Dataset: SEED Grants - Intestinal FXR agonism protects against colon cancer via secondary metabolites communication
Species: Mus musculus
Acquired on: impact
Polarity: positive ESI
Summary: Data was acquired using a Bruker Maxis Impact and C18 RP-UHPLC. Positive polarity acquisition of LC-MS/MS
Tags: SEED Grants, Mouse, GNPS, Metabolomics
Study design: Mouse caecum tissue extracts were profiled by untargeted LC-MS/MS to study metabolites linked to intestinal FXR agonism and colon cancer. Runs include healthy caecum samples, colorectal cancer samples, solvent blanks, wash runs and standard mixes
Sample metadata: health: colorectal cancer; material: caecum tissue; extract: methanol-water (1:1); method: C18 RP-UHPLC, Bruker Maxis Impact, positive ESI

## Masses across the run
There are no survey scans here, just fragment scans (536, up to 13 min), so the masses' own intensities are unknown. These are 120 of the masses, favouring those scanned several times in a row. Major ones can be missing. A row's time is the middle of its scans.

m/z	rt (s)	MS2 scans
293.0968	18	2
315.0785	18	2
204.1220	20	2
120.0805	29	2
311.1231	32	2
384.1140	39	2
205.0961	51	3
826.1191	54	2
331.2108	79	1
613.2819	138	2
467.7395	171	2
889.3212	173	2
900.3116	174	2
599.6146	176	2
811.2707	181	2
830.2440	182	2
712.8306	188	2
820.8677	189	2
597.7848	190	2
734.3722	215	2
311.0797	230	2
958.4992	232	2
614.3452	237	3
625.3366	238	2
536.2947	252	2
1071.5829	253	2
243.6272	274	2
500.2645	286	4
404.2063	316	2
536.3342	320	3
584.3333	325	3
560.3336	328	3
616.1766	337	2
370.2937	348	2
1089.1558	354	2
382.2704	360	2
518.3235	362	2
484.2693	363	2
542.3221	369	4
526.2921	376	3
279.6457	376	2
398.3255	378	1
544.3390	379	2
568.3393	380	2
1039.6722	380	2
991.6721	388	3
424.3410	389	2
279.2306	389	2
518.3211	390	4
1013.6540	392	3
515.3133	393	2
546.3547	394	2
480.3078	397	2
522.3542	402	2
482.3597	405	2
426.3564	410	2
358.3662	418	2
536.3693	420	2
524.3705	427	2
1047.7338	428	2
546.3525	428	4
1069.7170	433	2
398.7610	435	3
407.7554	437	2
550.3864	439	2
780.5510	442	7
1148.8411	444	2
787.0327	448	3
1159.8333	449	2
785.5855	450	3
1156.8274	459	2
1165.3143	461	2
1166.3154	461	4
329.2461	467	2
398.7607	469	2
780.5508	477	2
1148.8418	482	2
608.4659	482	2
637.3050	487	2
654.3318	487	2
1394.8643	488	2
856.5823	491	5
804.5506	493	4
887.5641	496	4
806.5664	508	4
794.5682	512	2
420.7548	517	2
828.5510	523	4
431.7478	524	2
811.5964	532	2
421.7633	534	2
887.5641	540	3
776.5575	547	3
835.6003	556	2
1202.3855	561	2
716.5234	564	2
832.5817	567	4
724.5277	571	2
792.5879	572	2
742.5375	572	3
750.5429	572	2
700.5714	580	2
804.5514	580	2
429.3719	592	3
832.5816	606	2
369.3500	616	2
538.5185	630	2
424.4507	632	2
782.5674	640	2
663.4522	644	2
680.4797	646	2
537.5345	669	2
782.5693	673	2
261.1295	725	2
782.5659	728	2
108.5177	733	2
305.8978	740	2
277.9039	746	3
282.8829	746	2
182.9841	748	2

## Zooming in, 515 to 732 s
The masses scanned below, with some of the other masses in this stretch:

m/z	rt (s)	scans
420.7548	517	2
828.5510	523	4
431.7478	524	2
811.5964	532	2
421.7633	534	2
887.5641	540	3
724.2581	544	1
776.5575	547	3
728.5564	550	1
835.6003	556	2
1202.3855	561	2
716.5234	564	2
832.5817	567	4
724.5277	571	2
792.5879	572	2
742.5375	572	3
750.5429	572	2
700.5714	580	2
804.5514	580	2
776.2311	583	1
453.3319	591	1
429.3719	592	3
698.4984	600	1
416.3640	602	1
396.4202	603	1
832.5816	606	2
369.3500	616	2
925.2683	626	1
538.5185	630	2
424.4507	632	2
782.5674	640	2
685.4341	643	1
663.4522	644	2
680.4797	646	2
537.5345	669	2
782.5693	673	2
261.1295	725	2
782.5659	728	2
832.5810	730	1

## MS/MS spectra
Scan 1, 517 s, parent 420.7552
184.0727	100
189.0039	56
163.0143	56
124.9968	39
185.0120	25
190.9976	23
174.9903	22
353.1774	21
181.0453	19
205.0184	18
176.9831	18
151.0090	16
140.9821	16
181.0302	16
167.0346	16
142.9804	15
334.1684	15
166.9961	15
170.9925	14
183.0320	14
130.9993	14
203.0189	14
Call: Not annotated.

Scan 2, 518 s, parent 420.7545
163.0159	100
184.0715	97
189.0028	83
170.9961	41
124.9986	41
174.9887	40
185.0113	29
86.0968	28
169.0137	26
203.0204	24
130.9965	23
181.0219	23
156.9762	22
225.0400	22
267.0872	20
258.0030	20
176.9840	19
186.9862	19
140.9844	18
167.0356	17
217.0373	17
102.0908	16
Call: Low-mass fragments fit 86.0968 C5H12N+.

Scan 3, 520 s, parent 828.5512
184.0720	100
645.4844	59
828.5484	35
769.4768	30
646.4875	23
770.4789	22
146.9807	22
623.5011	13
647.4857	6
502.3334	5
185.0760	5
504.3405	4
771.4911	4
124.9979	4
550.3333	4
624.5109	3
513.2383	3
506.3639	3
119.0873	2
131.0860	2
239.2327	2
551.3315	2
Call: Best ion formula, uncertain: C46H80NNaO8P+. Likely class: Glycerophospholipids.
Annotated peaks:
  828.5484 C46H80NNaO8P+ (precursor)
  770.4789 C43H72NaO8P+•
  769.4768 C43H71NaO8P+
  146.9807 C2H5NaO4P+

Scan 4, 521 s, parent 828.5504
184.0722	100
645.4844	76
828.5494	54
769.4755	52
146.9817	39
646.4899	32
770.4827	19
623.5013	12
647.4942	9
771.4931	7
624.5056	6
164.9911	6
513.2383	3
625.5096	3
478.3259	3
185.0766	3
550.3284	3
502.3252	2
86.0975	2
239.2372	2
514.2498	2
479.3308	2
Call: Best ion formula, uncertain: C46H80NNaO8P+. Likely class: Glycerophospholipids.
Annotated peaks:
  828.5494 C46H80NNaO8P+ (precursor)
  771.4931 C43H73NaO8P+
  770.4827 C43H72NaO8P+•
  769.4755 C43H71NaO8P+
  164.9911 C2H7NaO5P+
  146.9817 C2H5NaO4P+

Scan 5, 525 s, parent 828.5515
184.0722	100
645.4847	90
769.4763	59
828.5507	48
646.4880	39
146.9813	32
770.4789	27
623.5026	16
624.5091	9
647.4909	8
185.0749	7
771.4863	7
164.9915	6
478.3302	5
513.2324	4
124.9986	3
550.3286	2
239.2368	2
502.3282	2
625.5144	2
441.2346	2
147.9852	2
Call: Best ion formula, uncertain: C46H80NNaO8P+. Likely class: Glycerophospholipids.
Annotated peaks:
  828.5507 C46H80NNaO8P+ (precursor)
  771.4863 C43H73NaO8P+
  769.4763 C43H71NaO8P+
  164.9915 C2H7NaO5P+
  146.9813 C2H5NaO4P+

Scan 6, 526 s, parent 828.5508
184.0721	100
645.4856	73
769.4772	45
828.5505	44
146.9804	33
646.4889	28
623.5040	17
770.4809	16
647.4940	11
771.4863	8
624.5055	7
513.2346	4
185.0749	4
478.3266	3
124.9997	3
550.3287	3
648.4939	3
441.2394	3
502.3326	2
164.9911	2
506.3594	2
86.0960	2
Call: Best ion formula, uncertain: C46H80NNaO8P+. Likely class: Glycerophospholipids.
Annotated peaks:
  828.5505 C46H80NNaO8P+ (precursor)
  771.4863 C43H73NaO8P+
  769.4772 C43H71NaO8P+
  513.2346 C27H39NaO6P+
  146.9804 C2H5NaO4P+

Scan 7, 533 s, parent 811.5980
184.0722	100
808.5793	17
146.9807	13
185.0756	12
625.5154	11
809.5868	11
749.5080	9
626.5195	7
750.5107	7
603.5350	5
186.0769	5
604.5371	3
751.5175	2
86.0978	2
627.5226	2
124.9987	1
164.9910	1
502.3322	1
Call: A weak lead: PC 38:4, C46H84NO8P, [M+H]+. What was isolated is the M+1 isotope of that ion.

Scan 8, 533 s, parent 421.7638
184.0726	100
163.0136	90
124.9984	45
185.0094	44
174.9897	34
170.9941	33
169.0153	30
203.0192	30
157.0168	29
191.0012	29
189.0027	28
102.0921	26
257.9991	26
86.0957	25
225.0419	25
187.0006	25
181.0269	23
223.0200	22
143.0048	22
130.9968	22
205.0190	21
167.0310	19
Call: Low-mass fragments fit 102.0921 C5H12NO+, 86.0957 C5H12N+.

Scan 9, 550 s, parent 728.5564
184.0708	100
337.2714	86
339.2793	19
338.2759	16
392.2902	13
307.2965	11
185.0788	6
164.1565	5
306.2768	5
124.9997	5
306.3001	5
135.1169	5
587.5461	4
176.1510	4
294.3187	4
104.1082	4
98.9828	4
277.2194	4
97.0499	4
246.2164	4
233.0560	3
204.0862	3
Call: Ion formula C41H79NO7P+; adduct and structure open. Likely class: Glycerophospholipids.
Annotated peaks:
  392.2902 C20H43NO4P+
  337.2714 C21H37O3+
  307.2965 C21H39O+
  306.2768 C20H36NO+
  135.1169 C10H15+
  124.9997 C2H6O4P+

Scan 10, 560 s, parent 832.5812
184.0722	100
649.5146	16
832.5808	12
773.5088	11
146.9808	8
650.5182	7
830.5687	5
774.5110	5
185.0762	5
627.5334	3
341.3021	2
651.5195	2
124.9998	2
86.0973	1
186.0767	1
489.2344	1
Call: Best ion formula, uncertain: C46H84NNaO8P+. Likely class: Glycerophospholipids.
Annotated peaks:
  832.5808 C46H84NNaO8P+ (precursor)
  773.5088 C43H75NaO8P+
  146.9808 C2H5NaO4P+

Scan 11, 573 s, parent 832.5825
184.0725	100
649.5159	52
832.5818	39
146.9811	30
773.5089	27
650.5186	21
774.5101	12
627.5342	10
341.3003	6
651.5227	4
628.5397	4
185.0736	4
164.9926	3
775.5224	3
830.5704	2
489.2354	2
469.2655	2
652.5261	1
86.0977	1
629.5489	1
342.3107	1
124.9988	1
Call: Best ion formula, uncertain: C46H84NNaO8P+. Likely class: Glycerophospholipids.
Annotated peaks:
  832.5818 C46H84NNaO8P+ (precursor)
  773.5089 C43H75NaO8P+
  146.9811 C2H5NaO4P+

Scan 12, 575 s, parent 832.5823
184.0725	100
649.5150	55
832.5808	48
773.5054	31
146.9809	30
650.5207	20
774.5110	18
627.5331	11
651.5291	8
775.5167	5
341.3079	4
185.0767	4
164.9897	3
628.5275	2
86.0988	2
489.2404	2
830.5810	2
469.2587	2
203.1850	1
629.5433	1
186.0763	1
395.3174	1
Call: Best ion formula, uncertain: C46H84NNaO8P+. Likely class: Glycerophospholipids.
Annotated peaks:
  832.5808 C46H84NNaO8P+ (precursor)
  774.5110 C43H76NaO8P+•
  773.5054 C43H75NaO8P+
  146.9809 C2H5NaO4P+

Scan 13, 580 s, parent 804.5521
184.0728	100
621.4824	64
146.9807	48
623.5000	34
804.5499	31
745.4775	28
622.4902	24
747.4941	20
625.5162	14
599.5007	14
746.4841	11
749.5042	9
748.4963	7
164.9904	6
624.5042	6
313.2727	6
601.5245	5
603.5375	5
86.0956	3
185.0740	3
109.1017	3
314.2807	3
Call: Probably PC 38:7, C46H78NO8P, as [M+H]+. A better scan would help confirm this.
Annotated peaks:
  804.5499 C46H79NO8P+ (precursor)
  749.5042 C43H74O8P+
  747.4941 C43H72O8P+
  746.4841 C43H71O8P+•
  745.4775 C43H70O8P+
  599.5007 C39H67O4+
  313.2727 C19H37O3+

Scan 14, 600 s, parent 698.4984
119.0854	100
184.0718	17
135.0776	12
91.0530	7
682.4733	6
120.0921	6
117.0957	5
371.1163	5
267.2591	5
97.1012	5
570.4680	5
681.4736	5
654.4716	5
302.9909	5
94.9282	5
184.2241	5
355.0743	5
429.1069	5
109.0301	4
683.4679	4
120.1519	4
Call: Best ion formula, uncertain: C42H68NO7+.
Annotated peaks:
  681.4736 C42H65O7+
  654.4716 C40H64NO6+
  119.0854 C9H11+
  97.1012 C7H13+
  91.0530 C7H7+

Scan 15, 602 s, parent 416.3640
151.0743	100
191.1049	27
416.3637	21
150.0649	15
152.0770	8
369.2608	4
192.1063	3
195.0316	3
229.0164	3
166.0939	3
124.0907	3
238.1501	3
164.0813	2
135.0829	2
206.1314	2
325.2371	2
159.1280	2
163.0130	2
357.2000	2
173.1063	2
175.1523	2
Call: Ranked ion formulas (unconfirmed): C26H46N3O+ 0.09.

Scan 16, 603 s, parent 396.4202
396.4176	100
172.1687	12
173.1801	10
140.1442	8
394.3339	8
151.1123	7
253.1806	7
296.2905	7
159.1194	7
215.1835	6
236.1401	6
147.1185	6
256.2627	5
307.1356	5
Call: Best ion formula, uncertain: C26H54NO+. A better scan would help confirm this.

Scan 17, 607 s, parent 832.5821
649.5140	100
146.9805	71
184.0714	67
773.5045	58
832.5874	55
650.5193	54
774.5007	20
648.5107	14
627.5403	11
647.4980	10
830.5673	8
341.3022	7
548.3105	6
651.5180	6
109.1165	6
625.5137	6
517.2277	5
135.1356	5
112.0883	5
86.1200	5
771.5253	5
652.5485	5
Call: Best ion formula, uncertain: C46H84NNaO8P+. Likely class: Glycerophospholipids.
Annotated peaks:
  832.5874 C46H84NNaO8P+ (precursor)
  774.5007 C42H74NNaO8P+
  773.5045 C43H75NaO8P+
  771.5253 C44H77NaO7P+
  650.5193 C37H74NNaO4P+
  627.5403 C36H77NaO4P+
  548.3105 C28H48NNaO6P+
  341.3022 C21H41O3+
  146.9805 C2H5NaO4P+

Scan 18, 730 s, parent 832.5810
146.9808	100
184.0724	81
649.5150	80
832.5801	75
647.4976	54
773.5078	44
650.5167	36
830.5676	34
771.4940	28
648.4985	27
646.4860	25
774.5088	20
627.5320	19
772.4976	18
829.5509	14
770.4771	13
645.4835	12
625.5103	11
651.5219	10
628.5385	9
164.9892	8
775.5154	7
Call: Best ion formula, uncertain: C46H84NNaO8P+. Likely class: Glycerophospholipids. A better scan would help confirm this.
Annotated peaks:
  832.5801 C46H84NNaO8P+ (precursor)
  773.5078 C43H75NaO8P+
  146.9808 C2H5NaO4P+

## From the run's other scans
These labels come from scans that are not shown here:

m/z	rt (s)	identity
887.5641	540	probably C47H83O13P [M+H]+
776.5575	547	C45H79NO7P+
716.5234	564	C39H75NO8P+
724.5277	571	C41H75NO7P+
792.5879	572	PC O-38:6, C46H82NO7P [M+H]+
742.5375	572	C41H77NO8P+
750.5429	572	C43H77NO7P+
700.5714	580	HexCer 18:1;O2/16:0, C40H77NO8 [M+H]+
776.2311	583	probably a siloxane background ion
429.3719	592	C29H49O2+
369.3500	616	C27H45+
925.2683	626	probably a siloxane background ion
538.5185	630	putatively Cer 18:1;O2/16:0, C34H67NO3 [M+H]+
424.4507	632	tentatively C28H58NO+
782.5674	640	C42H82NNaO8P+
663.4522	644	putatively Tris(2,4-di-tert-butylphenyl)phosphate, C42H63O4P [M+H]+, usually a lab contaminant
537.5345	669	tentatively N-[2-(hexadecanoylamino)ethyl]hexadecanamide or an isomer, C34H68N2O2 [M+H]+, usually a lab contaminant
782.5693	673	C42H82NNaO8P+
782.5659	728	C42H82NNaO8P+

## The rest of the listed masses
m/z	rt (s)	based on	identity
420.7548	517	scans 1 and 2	unassigned
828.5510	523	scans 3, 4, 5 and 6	tentatively C46H80NNaO8P+
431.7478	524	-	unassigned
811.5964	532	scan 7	perhaps an isotope peak of C46H85NO8P+
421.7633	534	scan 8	unassigned
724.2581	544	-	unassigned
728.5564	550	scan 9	C41H79NO7P+
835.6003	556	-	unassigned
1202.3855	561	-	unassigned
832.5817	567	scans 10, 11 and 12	tentatively C46H84NNaO8P+
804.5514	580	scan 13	likely PC 38:7, C46H78NO8P [M+H]+
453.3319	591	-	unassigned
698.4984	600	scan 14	tentatively C42H68NO7+
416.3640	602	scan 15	unassigned
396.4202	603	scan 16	tentatively C26H54NO+
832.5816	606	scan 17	tentatively C46H84NNaO8P+
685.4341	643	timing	probably [M+Na]+ of the molecule that gives 663.4522 (putatively Tris(2,4-di-tert-butylphenyl)phosphate), usually a lab contaminant
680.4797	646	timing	probably [M+NH4]+ of the molecule that gives 663.4522 (putatively Tris(2,4-di-tert-butylphenyl)phosphate), usually a lab contaminant
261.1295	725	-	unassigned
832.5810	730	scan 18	tentatively C46H84NNaO8P+

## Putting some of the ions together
- At 644 s, 3 masses probably come from one molecule, putatively Tris(2,4-di-tert-butylphenyl)phosphate (C42H63O4P), usually a lab contaminant: 663.4522 [M+H]+, 685.4341 [M+Na]+ and 680.4797 [M+NH4]+.